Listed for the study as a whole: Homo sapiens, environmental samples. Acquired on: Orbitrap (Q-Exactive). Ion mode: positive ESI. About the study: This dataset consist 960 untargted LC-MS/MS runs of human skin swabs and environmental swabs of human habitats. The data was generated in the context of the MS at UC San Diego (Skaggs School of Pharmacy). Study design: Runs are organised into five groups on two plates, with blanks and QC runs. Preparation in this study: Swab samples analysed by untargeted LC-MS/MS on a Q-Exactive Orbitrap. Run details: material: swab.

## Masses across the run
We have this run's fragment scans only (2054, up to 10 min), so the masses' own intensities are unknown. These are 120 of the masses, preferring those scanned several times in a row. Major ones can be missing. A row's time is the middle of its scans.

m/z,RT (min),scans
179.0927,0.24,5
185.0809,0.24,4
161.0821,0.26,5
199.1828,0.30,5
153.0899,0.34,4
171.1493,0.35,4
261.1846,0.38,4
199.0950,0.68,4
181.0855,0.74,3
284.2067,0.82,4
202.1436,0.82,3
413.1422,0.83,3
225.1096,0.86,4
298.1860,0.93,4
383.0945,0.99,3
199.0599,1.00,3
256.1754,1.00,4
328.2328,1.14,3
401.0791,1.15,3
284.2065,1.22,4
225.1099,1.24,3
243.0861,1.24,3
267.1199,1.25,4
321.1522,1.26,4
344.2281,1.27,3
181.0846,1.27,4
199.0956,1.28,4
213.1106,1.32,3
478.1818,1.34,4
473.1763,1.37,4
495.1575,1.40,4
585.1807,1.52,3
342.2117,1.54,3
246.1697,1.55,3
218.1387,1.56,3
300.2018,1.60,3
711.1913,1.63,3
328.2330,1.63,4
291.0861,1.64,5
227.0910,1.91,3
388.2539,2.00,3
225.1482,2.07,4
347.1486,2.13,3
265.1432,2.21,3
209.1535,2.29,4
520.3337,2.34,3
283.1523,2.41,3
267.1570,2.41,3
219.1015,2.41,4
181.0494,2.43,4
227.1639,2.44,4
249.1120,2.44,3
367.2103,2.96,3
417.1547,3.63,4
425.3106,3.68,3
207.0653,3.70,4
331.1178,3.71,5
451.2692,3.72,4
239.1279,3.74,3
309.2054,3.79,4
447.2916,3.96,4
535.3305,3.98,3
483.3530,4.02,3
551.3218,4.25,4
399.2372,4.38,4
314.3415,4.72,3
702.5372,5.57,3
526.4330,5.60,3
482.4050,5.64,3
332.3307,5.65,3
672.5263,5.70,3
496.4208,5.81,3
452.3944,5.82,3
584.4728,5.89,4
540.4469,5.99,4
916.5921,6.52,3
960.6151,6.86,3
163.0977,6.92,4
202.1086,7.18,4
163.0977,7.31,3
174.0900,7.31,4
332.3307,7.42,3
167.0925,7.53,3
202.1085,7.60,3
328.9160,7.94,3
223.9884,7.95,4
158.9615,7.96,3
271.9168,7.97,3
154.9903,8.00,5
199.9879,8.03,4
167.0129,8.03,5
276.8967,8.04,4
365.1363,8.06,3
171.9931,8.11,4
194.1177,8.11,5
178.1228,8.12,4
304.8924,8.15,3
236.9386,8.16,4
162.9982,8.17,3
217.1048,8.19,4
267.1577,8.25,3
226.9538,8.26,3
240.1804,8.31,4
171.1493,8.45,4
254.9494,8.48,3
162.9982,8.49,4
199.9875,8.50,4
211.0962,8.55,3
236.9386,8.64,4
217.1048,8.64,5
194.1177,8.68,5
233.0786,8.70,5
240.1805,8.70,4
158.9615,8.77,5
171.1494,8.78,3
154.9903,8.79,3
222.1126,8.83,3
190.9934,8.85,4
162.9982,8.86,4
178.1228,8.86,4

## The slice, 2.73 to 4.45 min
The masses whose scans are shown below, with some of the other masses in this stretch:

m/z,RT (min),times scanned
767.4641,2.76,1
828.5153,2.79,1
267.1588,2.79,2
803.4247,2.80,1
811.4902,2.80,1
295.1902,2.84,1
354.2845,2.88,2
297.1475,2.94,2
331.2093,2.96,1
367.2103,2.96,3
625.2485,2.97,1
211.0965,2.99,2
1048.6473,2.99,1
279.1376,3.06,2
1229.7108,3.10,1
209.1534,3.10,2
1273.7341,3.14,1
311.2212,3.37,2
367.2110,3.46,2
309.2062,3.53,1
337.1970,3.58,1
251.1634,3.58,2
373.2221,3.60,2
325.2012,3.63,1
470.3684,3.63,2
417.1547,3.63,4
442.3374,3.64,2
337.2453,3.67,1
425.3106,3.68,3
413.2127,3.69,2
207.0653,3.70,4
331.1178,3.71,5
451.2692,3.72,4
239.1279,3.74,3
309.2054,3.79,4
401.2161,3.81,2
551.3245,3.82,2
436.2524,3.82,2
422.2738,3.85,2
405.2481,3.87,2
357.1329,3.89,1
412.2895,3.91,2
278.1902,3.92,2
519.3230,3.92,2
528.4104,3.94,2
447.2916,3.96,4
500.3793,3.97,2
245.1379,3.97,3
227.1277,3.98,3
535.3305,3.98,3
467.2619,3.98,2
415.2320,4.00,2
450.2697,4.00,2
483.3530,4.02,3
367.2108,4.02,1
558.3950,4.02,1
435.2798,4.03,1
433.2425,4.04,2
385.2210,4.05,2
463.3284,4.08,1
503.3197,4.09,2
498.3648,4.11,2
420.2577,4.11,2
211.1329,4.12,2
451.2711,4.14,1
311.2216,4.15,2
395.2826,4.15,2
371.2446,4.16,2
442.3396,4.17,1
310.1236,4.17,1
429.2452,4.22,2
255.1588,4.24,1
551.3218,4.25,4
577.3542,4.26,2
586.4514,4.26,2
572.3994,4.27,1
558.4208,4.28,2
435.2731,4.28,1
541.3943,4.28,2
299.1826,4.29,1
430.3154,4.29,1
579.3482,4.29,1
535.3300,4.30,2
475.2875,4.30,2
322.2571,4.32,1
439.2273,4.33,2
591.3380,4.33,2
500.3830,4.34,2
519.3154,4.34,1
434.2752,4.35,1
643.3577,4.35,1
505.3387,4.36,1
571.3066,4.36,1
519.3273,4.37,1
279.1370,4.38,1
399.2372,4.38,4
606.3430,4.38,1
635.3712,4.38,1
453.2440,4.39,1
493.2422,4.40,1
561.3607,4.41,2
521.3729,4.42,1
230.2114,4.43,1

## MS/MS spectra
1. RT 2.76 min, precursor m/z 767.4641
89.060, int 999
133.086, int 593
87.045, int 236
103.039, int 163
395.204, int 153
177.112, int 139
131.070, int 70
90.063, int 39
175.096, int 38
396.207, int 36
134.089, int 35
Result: [M+H]+ of C34H70O18, probably HO-PEG17-OH, OCCOCCOCCOCCOCCOCCOCCOCCOCCOCCOCCOCCOCCOCCOCCOCCOCCO. Estimated probability 0.79. Likely class: Organooxygen compounds.
Assigned peaks: 87.045: C4H7O2+ | 89.060: C4H9O2+ (piece *CCOCCO) | 103.039: C4H7O3+ | 131.070: C6H11O3+ | 177.112: C8H17O4+ (piece *CCOCCOCCOCCO)
Structure candidates for C34H70O18 [M+H]+, most likely first: 0.79 HO-PEG17-OH, OCCOCCOCCOCCOCCOCCOCCOCCOCCOCCOCCOCCOCCOCCOCCOCCOCCO | 0.21 none of these

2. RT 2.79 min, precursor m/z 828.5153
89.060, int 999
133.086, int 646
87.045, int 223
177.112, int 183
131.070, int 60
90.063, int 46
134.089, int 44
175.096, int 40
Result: [M+NH4]+ of C36H74O19, probably OCCOCCOCCOCCOCCOCCOCCOCCOCCOCCOCCOCCOCCOCCOCCOCCOCCOCCO. Estimated probability 0.70. Likely class: Organooxygen compounds.
Assigned peaks: 87.045: C4H7O2+ | 89.060: C4H9O2+ (piece *CCOCCO) | 131.070: C6H11O3+ | 177.112: C8H17O4+ (piece *CCOCCOCCOCCO)
Structure candidates for C36H74O19 [M+NH4]+, most likely first: 0.70 OCCOCCOCCOCCOCCOCCOCCOCCOCCOCCOCCOCCOCCOCCOCCOCCOCCOCCO | 0.30 none of these

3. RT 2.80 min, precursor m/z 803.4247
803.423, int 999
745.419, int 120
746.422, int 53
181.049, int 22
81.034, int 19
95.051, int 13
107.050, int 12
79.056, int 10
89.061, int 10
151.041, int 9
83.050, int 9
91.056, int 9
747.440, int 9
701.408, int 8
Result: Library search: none. No confident formula. Fragments with one fitting formula: 107.050 C7H7O+, 81.034 C5H5O+.

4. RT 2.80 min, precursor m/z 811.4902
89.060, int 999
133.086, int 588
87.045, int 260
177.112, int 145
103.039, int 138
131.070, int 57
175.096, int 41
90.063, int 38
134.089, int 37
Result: Elutes with scan 2, and together they fit one molecule, C36H74O19, as [M+NH4]+ there and [M+H]+ here. The ion is then C36H75O19+.
Assigned peaks: 87.045: C4H7O2+ | 89.060: C4H9O2+ | 103.039: C4H7O3+ | 131.070: C6H11O3+ | 175.096: C8H15O4+ | 177.112: C8H17O4+

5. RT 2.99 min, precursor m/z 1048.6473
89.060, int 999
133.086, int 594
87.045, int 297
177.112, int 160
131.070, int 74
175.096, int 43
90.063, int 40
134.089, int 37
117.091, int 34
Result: Tentatively OCCOCCOCCOCCOCCOCCOCCOCCOCCOCCOCCOCCOCCOCCOCCOCCOCCOCCOCCOCCOCCOCCOCCO (C46H94O24, [M+NH4]+). Estimated probability 0.67.
Assigned peaks: 87.045: C4H7O2+ | 89.060: C4H9O2+ | 131.070: C6H11O3+ | 175.096: C8H15O4+ | 177.112: C8H17O4+
Structure candidates for C46H94O24 [M+NH4]+, most likely first: 0.67 OCCOCCOCCOCCOCCOCCOCCOCCOCCOCCOCCOCCOCCOCCOCCOCCOCCOCCOCCOCCOCCOCCOCCO | 0.33 none of these

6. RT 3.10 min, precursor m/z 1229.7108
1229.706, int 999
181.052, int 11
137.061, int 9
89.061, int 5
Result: C56H109O28+; most likely C28H54O14 as [2M+H]+. No structure assigned. This ion alone may not settle the call. Estimated probability 0.88.
Assigned peaks: 89.061: C4H9O2+ | 137.061: C8H9O2+ | 1229.706: C56H109O28+ (precursor)

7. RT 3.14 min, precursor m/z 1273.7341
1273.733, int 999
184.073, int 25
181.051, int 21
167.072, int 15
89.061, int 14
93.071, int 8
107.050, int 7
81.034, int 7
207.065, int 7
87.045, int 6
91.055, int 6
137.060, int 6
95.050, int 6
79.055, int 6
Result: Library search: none. No confident formula. Fragments with one fitting formula: 137.060 C8H9O2+, 107.050 C7H7O+, 95.050 C6H7O+, 91.055 C7H7+, 89.061 C4H9O2+, 81.034 C5H5O+.

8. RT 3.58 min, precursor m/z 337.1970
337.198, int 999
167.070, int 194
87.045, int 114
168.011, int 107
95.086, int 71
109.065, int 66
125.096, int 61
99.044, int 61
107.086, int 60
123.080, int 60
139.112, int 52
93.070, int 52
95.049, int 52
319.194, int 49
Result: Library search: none. No confident formula. Fragments with one fitting formula: 125.096 C8H13O+, 123.080 C8H11O+, 109.065 C7H9O+, 107.086 C8H11+, 99.044 C5H7O2+, 95.086 C7H11+, 95.049 C6H7O+, 93.070 C7H9+, 87.045 C4H7O2+.

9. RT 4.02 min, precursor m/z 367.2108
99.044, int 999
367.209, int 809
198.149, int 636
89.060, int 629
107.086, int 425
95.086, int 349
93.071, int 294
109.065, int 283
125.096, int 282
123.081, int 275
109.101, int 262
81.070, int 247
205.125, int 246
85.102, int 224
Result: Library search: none. No confident formula. Fragments with one fitting formula: 125.096 C8H13O+, 123.081 C8H11O+, 109.101 C8H13+, 109.065 C7H9O+, 107.086 C8H11+, 99.044 C5H7O2+, 95.086 C7H11+, 89.060 C4H9O2+, 85.102 C6H13+, 81.070 C6H9+.

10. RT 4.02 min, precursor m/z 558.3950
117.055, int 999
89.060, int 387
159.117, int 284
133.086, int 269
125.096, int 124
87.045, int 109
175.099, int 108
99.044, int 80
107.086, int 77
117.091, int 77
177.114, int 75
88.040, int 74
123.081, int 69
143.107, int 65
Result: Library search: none. No confident formula. Fragments with one fitting formula: 159.117 C12H15+, 143.107 C8H15O2+, 125.096 C8H13O+, 123.081 C8H11O+, 117.091 C6H13O2+, 117.055 C5H9O3+, 107.086 C8H11+, 99.044 C5H7O2+, 89.060 C4H9O2+, 88.040 C3H6NO2+, 87.045 C4H7O2+.

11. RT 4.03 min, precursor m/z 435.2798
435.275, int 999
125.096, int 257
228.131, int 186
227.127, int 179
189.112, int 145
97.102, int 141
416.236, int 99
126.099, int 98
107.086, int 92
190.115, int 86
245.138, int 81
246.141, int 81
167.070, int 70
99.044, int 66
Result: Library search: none. No confident formula. Fragments with one fitting formula: 125.096 C8H13O+, 107.086 C8H11+, 99.044 C5H7O2+, 97.102 C7H13+.

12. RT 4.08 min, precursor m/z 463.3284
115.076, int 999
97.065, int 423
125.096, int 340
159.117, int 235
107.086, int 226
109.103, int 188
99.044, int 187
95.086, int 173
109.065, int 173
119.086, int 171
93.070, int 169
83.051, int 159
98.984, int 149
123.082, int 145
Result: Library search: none. Ranked ion formulas (unconfirmed): C24H47O8+ 0.11. Fragments with one fitting formula: 159.117 C12H15+, 125.096 C8H13O+, 119.086 C9H11+, 115.076 C6H11O2+, 109.065 C7H9O+, 107.086 C8H11+, 99.044 C5H7O2+, 97.065 C6H9O+, 95.086 C7H11+, 93.070 C7H9+.

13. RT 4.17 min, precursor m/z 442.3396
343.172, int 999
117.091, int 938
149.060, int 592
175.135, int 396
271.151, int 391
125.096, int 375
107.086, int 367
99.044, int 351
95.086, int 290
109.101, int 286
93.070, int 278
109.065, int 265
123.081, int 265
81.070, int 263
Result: Ion formula probably C21H48NO8+. This scan alone may not settle the call. Estimated probability 0.84.
Assigned peaks: 81.070: C6H9+ | 93.070: C7H9+ | 95.086: C7H11+ | 99.044: C5H7O2+ | 107.086: C8H11+ | 109.065: C7H9O+ | 109.101: C8H13+ | 117.091: C6H13O2+ | 123.081: C8H11O+ | 125.096: C8H13O+ | 149.060: C9H9O2+ | 175.135: C12H17N+•

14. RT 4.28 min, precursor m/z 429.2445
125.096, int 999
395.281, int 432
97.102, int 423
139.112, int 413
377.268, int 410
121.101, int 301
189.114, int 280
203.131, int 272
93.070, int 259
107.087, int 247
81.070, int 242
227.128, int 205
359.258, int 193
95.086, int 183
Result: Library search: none. No confident formula. Fragments with one fitting formula: 125.096 C8H13O+, 121.101 C9H13+, 97.102 C7H13+, 95.086 C7H11+, 93.070 C7H9+, 81.070 C6H9+.

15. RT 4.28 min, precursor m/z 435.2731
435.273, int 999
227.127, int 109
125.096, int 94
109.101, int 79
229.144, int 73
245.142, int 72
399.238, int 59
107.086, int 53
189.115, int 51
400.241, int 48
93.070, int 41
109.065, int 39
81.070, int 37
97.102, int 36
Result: C23H40NaO6+; most likely C23H40O6 as [M+Na]+. No structure assigned. This ion alone may not settle the call. Estimated probability 0.79.
Assigned peaks: 81.070: C6H9+ | 93.070: C7H9+ | 97.102: C7H13+ | 107.086: C8H11+ | 109.065: C7H9O+ | 109.101: C8H13+ | 125.096: C8H13O+ | 227.127: C12H19O4+ | 229.144: C12H21O4+ | 435.273: C23H40NaO6+ (precursor)

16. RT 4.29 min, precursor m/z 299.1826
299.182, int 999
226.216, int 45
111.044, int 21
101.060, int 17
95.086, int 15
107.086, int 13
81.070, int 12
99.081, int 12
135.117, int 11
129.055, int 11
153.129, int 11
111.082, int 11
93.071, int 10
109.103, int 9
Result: C14H28NaO5+; most likely C14H28O5 as [M+Na]+. No structure assigned. This ion alone may not settle the call. Estimated probability 0.79.
Assigned peaks: 81.070: C6H9+ | 93.071: C7H9+ | 95.086: C7H11+ | 99.081: C6H11O+ | 101.060: C5H9O2+ | 107.086: C8H11+ | 111.044: C6H7O2+ | 129.055: C6H9O3+ | 135.117: C10H15+ | 299.182: C14H28NaO5+ (precursor)

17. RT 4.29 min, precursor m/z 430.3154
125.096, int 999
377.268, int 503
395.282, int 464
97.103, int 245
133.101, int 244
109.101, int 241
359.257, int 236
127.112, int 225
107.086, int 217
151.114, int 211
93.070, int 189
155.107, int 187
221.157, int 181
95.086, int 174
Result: C23H44NO6+; most likely C23H40O6 as [M+NH4]+. No structure assigned. Estimated probability 0.89.
Assigned peaks: 93.070: C7H9+ | 95.086: C7H11+ | 107.086: C8H11+ | 109.101: C8H13+ | 125.096: C8H13O+ | 127.112: C8H15O+ | 155.107: C9H15O2+ | 359.257: C23H35O3+ | 377.268: C23H37O4+ loss of 2 H2O + NH3

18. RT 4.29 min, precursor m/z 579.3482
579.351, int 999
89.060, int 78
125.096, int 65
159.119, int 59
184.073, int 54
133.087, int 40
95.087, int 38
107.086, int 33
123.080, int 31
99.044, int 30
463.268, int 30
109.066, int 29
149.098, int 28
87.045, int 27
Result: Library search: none. No confident formula. Fragments with one fitting formula: 125.096 C8H13O+, 123.080 C8H11O+, 107.086 C8H11+, 99.044 C5H7O2+, 89.060 C4H9O2+, 87.045 C4H7O2+.

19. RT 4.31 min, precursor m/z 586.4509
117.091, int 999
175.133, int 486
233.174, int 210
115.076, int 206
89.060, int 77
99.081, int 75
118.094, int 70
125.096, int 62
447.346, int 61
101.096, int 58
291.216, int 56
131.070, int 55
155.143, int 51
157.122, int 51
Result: C29H64NO10+; most likely C29H60O10 as [M+NH4]+. No structure assigned. This scan alone may not settle the call. Estimated probability 0.77.
Assigned peaks: 89.060: C4H9O2+ | 99.081: C6H11O+ | 101.096: C6H13O+ | 115.076: C6H11O2+ | 117.091: C6H13O2+ | 125.096: C8H13O+ | 131.070: C6H11O3+ | 155.143: C10H19O+ | 157.122: C9H17O2+ | 175.133: C9H19O3+ | 233.174: C12H25O4+ | 291.216: C15H31O5+
Structure candidates for C29H60O10 [M+NH4]+, most likely first: 0.28 CCOCC(C)OCC(C)OCC(C)OCC(C)OCC(C)OCC(C)OCC(C)OCC(C)OCC(C)O | 0.22 CCOC(C)COC(C)COC(C)COC(C)COC(C)COC(C)COC(C)COC(C)COC(C)CO | 0.50 none of these

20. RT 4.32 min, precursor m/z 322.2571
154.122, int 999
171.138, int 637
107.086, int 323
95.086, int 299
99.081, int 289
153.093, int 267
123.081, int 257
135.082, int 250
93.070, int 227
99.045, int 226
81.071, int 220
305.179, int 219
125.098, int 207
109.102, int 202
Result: Ion formula probably C16H36NO5+. This scan alone may not settle the call. Estimated probability 0.62.
Assigned peaks: 81.071: C6H9+ | 93.070: C7H9+ | 95.086: C7H11+ | 99.045: C5H7O2+ | 99.081: C6H11O+ | 107.086: C8H11+ | 109.102: C8H13+ | 123.081: C8H11O+ | 154.122: C9H16NO+ | 171.138: C10H19O2+

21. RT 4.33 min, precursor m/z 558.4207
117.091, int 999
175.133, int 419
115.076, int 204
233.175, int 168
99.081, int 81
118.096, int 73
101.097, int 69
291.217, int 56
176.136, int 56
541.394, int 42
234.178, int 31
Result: Tentatively PPG (9), CC(O)COC(C)COC(C)COC(C)COC(C)COC(C)COC(C)COC(C)COC(C)CO (C27H56O10, [M+NH4]+). Estimated probability 0.67.
Assigned peaks: 99.081: C6H11O+ | 101.097: C6H13O+ | 115.076: C6H11O2+ | 117.091: C6H13O2+ | 175.133: C9H19O3+ | 233.175: C12H25O4+ | 291.217: C15H31O5+ | 541.394: C27H57O10+ loss of NH3
Structure candidates for C27H56O10 [M+NH4]+, most likely first: 0.67 PPG (9), CC(O)COC(C)COC(C)COC(C)COC(C)COC(C)COC(C)COC(C)COC(C)CO | 0.33 none of these

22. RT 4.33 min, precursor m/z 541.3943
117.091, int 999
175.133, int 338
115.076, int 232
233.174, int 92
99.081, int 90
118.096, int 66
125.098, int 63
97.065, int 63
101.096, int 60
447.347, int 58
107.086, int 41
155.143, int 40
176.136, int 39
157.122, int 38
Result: Appears at about the same time as scan 21, and the two masses fit one molecule, C27H56O10, as [M+NH4]+ there and [M+H]+ here. Tentatively PPG (9), CC(O)COC(C)COC(C)COC(C)COC(C)COC(C)COC(C)COC(C)COC(C)CO (C27H56O10, [M+H]+). Estimated probability 0.65.
Assigned peaks: 97.065: C6H9O+ | 99.081: C6H11O+ | 101.096: C6H13O+ | 107.086: C8H11+ | 115.076: C6H11O2+ | 117.091: C6H13O2+ | 175.133: C9H19O3+ | 233.174: C12H25O4+
Structure candidates for C27H56O10 [M+H]+, most likely first: 0.65 PPG (9), CC(O)COC(C)COC(C)COC(C)COC(C)COC(C)COC(C)COC(C)COC(C)CO | 0.35 none of these

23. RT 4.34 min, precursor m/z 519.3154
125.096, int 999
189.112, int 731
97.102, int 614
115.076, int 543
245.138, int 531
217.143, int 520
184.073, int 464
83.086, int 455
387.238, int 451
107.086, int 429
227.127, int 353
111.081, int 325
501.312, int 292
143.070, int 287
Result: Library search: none. No confident formula. Fragments with one fitting formula: 143.070 C7H11O3+, 125.096 C8H13O+, 115.076 C6H11O2+, 111.081 C7H11O+, 107.086 C8H11+, 97.102 C7H13+, 83.086 C6H11+.

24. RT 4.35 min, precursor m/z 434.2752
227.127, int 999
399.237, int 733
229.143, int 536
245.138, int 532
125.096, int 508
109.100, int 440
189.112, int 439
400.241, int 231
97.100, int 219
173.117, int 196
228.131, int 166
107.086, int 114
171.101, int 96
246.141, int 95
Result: C21H40NO8+; most likely C21H36O8 as [M+NH4]+. No structure assigned. Estimated probability 0.99.
Assigned peaks: 97.100: C7H13+ | 107.086: C8H11+ | 125.096: C8H13O+ | 173.117: C9H17O3+ | 189.112: C9H17O4+ | 227.127: C12H19O4+ | 229.143: C12H21O4+ | 245.138: C12H21O5+ | 399.237: C21H35O7+ loss of H2O + NH3

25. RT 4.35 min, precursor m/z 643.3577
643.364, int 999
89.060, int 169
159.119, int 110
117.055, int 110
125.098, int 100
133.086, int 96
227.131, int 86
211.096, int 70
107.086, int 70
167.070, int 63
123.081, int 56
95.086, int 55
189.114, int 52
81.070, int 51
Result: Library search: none. No confident formula. Fragments with one fitting formula: 123.081 C8H11O+, 117.055 C5H9O3+, 107.086 C8H11+, 95.086 C7H11+, 89.060 C4H9O2+, 81.070 C6H9+.

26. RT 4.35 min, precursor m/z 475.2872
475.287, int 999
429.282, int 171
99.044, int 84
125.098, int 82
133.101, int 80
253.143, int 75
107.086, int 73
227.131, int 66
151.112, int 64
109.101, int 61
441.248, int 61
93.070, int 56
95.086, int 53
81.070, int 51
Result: Ion formula probably C28H43O4S+. This scan alone may not settle the call. Estimated probability 0.78.
Assigned peaks: 81.070: C6H9+ | 93.070: C7H9+ | 95.086: C7H11+ | 99.044: C5H7O2+ | 107.086: C8H11+ | 109.101: C8H13+ | 151.112: C10H15O+ | 253.143: C14H21O4+ | 429.282: C27H41O2S+ loss of CH2O2 | 441.248: C27H37O3S+ | 475.287: C28H43O4S+ (precursor)
Structure candidates for C28H42O4S [M+H]+, most likely first: 0.10 CSC(=O)CCC1(C)C(C)CCC2(C)C3CCC4(C)CCC(C)(C(=O)O)CC4C3=CC(=O)C12 | 0.90 none of these

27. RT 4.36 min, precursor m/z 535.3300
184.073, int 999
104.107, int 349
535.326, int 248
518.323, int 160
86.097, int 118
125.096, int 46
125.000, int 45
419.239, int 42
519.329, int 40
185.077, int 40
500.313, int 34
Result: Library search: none. No confident formula. Fragments with one fitting formula: 104.107 C5H14NO+, 86.097 C5H12N+.

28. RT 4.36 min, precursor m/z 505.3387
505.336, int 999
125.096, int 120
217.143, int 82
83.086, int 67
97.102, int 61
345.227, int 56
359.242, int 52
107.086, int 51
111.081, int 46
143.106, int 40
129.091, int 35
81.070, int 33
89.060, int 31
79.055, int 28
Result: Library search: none. Ranked ion formulas (unconfirmed): C26H49O9+ 0.21. Fragments with one fitting formula: 129.091 C7H13O2+, 125.096 C8H13O+, 111.081 C7H11O+, 107.086 C8H11+, 97.102 C7H13+, 89.060 C4H9O2+, 83.086 C6H11+, 81.070 C6H9+.

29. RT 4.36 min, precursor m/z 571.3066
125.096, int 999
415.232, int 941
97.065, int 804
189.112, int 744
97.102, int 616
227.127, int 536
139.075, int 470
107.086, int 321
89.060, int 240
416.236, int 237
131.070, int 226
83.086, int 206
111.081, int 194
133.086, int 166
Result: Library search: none. Ranked ion formulas (unconfirmed): C24H47N2O13+ 0.28. Fragments with one fitting formula: 131.070 C6H11O3+, 125.096 C8H13O+, 111.081 C7H11O+, 107.086 C8H11+, 97.102 C7H13+, 97.065 C6H9O+, 89.060 C4H9O2+, 83.086 C6H11+.

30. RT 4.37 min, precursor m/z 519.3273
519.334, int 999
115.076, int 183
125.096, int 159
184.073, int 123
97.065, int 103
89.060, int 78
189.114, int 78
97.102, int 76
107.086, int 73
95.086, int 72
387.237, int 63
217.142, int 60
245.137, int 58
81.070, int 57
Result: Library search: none. No confident formula. Fragments with one fitting formula: 125.096 C8H13O+, 115.076 C6H11O2+, 107.086 C8H11+, 97.102 C7H13+, 97.065 C6H9O+, 95.086 C7H11+, 89.060 C4H9O2+, 81.070 C6H9+.

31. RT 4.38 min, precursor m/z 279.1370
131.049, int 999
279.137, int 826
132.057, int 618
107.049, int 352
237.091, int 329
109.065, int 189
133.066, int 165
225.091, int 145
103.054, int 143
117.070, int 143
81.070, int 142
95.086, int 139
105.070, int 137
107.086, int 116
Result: Ion formula probably C19H19O2+. Estimated probability 0.68.
Assigned peaks: 81.070: C6H9+ | 95.086: C7H11+ | 103.054: C8H7+ | 105.070: C8H9+ | 107.049: C7H7O+ | 107.086: C8H11+ | 109.065: C7H9O+ | 117.070: C9H9+ | 131.049: C9H7O+ | 132.057: C9H8O+• | 133.066: C9H9O+ | 225.091: C15H13O2+ loss of C4H6 | 237.091: C16H13O2+ loss of C3H6 | 279.137: C19H19O2+ (precursor)

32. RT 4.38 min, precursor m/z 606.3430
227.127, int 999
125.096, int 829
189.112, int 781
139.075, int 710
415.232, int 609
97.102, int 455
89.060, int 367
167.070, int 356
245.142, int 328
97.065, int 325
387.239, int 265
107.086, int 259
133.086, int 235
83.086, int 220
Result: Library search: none. No confident formula. Fragments with one fitting formula: 125.096 C8H13O+, 107.086 C8H11+, 97.102 C7H13+, 97.065 C6H9O+, 89.060 C4H9O2+, 83.086 C6H11+.

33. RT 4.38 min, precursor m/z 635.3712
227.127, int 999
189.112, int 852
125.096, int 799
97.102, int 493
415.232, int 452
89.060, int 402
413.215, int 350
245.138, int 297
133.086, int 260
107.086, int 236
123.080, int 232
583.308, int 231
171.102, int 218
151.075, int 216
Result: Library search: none. Ranked ion formulas (unconfirmed): C35H56O8P+ 0.30. Fragments with one fitting formula: 171.102 C9H15O3+, 125.096 C8H13O+, 123.080 C8H11O+, 107.086 C8H11+, 97.102 C7H13+, 89.060 C4H9O2+.

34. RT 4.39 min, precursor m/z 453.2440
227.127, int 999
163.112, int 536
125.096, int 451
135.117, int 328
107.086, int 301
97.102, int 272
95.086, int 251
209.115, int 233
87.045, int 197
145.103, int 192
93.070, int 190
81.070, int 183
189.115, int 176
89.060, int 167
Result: Ion formula probably C22H38NaO8+. This ion alone may not settle the call. Estimated probability 0.87.
Assigned peaks: 81.070: C6H9+ | 87.045: C4H7O2+ | 89.060: C4H9O2+ | 93.070: C7H9+ | 95.086: C7H11+ | 97.102: C7H13+ | 107.086: C8H11+ | 125.096: C8H13O+ | 135.117: C10H15+ | 163.112: C11H15O+ | 209.115: C10H18NaO3+ | 227.127: C12H19O4+

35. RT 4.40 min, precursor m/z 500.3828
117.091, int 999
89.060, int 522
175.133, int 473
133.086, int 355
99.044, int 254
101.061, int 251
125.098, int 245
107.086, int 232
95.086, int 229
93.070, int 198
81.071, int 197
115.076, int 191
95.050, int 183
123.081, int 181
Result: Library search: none. No confident formula. Fragments with one fitting formula: 123.081 C8H11O+, 117.091 C6H13O2+, 115.076 C6H11O2+, 107.086 C8H11+, 99.044 C5H7O2+, 95.086 C7H11+, 95.050 C6H7O+, 93.070 C7H9+, 89.060 C4H9O2+, 81.071 C6H9+.

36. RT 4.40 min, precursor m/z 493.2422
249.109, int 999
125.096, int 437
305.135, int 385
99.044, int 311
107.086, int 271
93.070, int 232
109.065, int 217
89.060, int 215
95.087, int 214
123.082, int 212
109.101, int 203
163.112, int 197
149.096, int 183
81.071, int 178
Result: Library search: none. No confident formula. Fragments with one fitting formula: 149.096 C10H13O+, 125.096 C8H13O+, 109.101 C8H13+, 109.065 C7H9O+, 107.086 C8H11+, 99.044 C5H7O2+, 93.070 C7H9+, 89.060 C4H9O2+.

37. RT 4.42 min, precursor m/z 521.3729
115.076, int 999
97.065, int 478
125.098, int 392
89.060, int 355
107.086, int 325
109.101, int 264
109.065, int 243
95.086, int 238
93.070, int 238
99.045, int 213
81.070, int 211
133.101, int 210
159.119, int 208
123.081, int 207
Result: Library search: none. No confident formula. Fragments with one fitting formula: 123.081 C8H11O+, 115.076 C6H11O2+, 109.101 C8H13+, 109.065 C7H9O+, 107.086 C8H11+, 99.045 C5H7O2+, 97.065 C6H9O+, 95.086 C7H11+, 93.070 C7H9+, 89.060 C4H9O2+, 81.070 C6H9+.

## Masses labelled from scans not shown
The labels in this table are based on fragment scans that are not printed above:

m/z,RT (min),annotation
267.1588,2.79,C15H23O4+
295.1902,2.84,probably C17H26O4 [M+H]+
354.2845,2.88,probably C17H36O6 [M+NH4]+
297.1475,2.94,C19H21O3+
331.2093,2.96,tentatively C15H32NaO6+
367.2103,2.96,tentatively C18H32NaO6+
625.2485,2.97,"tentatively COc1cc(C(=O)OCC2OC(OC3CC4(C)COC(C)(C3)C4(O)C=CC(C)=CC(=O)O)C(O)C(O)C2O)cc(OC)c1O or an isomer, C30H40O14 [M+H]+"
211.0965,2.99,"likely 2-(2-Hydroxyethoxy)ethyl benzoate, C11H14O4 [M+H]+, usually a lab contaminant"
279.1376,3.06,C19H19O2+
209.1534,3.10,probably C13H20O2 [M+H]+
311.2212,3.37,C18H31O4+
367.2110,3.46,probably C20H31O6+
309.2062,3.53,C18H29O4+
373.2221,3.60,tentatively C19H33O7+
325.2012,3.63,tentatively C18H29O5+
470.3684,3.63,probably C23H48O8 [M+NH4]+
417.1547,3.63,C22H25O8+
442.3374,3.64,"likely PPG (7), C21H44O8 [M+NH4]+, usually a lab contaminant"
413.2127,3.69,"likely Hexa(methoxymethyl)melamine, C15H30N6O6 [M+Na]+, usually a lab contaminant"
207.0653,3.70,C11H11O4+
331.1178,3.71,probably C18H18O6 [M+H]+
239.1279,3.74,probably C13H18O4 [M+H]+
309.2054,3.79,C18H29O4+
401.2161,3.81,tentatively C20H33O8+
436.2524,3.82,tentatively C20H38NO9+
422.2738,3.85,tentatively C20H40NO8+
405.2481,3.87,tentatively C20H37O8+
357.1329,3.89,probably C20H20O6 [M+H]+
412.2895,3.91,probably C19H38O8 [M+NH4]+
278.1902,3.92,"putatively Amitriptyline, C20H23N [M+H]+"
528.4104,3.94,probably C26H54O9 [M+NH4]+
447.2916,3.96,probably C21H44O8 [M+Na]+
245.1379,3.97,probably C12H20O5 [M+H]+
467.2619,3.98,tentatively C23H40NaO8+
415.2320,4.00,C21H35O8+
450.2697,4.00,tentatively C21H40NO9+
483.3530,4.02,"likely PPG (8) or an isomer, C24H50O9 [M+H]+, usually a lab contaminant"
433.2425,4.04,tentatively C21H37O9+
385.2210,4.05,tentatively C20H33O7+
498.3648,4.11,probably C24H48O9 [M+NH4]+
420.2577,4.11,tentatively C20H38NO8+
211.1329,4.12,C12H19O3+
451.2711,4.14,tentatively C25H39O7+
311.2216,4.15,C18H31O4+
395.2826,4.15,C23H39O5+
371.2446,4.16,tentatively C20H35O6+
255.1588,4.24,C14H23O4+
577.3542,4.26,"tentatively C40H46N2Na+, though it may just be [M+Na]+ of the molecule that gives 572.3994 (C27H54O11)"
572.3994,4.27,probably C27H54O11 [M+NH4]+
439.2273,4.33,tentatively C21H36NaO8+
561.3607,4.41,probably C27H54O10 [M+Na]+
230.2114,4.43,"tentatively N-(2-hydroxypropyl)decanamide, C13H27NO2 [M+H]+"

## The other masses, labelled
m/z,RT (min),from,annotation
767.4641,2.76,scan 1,"likely HO-PEG17-OH, C34H70O18 [M+H]+, usually a lab contaminant"
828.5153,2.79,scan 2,"likely OCCOCCOCCOCCOCCOCCOCCOCCOCCOCCOCCOCCOCCOCCOCCOCCOCCOCCO, C36H74O19 [M+NH4]+, usually a lab contaminant"
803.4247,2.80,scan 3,no label
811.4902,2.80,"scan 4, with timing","probably [M+H]+ of the molecule that gives 828.5153 (C36H74O19), usually a lab contaminant"
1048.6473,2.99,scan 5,"tentatively OCCOCCOCCOCCOCCOCCOCCOCCOCCOCCOCCOCCOCCOCCOCCOCCOCCOCCOCCOCCOCCOCCOCCO, C46H94O24 [M+NH4]+, usually a lab contaminant"
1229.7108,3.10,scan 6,probably C28H54O14 [2M+H]+
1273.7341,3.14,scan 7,no label
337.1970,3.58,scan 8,no label
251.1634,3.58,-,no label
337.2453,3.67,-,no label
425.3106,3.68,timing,"probably [M+H]+ of the molecule that gives 442.3374 (likely PPG (7)), usually a lab contaminant"
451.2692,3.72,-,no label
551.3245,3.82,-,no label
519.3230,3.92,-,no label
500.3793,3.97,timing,"probably [M+NH4]+ of the molecule that gives 483.3530 (likely PPG (8) or an isomer), usually a lab contaminant"
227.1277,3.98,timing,probably [M+H-H2O]+ of the molecule that gives 245.1379 (C12H20O5)
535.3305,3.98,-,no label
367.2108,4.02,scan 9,no label
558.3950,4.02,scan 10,no label
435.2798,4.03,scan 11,no label
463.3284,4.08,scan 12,no label
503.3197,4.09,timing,probably [M+Na]+ of the molecule that gives 498.3648 (C24H48O9)
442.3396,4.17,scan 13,tentatively C21H48NO8+
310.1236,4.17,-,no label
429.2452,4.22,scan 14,no label
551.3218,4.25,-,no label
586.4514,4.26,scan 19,probably C29H60O10 [M+NH4]+
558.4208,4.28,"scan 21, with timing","probably [M+NH4]+ of the molecule that gives 541.3943 (tentatively PPG (9)), usually a lab contaminant"
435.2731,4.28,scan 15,probably C23H40O6 [M+Na]+
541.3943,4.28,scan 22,"tentatively PPG (9), C27H56O10 [M+H]+, usually a lab contaminant"
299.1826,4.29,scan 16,probably C14H28O5 [M+Na]+
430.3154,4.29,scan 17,probably C23H40O6 [M+NH4]+
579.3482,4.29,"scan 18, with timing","probably [M+K]+ of the molecule that gives 541.3943 (tentatively PPG (9)), usually a lab contaminant"
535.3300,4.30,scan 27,no label
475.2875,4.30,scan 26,tentatively C28H43O4S+
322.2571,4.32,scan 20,tentatively C16H36NO5+
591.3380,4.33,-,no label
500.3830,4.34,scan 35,no label
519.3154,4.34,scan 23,no label
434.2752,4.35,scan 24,probably C21H36O8 [M+NH4]+
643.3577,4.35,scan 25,no label
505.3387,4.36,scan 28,no label
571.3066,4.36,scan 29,no label
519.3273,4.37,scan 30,no label
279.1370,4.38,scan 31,tentatively C19H19O2+
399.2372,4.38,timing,probably [M+H-H2O]+ of the molecule that gives 434.2752 (C21H36O8)
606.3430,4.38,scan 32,no label
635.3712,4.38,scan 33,no label
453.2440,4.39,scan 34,tentatively C22H38NaO8+
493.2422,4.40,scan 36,no label
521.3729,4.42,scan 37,no label

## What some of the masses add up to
- At 2.79 min, 2 masses probably come from one molecule, likely OCCOCCOCCOCCOCCOCCOCCOCCOCCOCCOCCOCCOCCOCCOCCOCCOCCOCCO (C36H74O19), usually a lab contaminant: 828.5153 [M+NH4]+ and 811.4902 [M+H]+.
- At 3.64 min, 2 masses probably come from one molecule, likely PPG (7) (C21H44O8), usually a lab contaminant: 442.3374 [M+NH4]+ and 425.3106 [M+H]+.
- At 3.97 min, 2 masses probably come from one molecule, C12H20O5: 245.1379 [M+H]+ and 227.1277 [M+H-H2O]+.
- At 4.02 min, 2 masses probably come from one molecule, likely PPG (8) or an isomer (C24H50O9), usually a lab contaminant: 483.3530 [M+H]+ and 500.3793 [M+NH4]+.
- At 4.11 min, 2 masses probably come from one molecule, C24H48O9: 498.3648 [M+NH4]+ and 503.3197 [M+Na]+.
- At 4.28 min, 3 masses probably come from one molecule, tentatively PPG (9) (C27H56O10), usually a lab contaminant: 541.3943 [M+H]+, 558.4208 [M+NH4]+ and 579.3482 [M+K]+.
- At 4.35 min, 2 masses probably come from one molecule, C21H36O8: 434.2752 [M+NH4]+ and 399.2372 [M+H-H2O]+.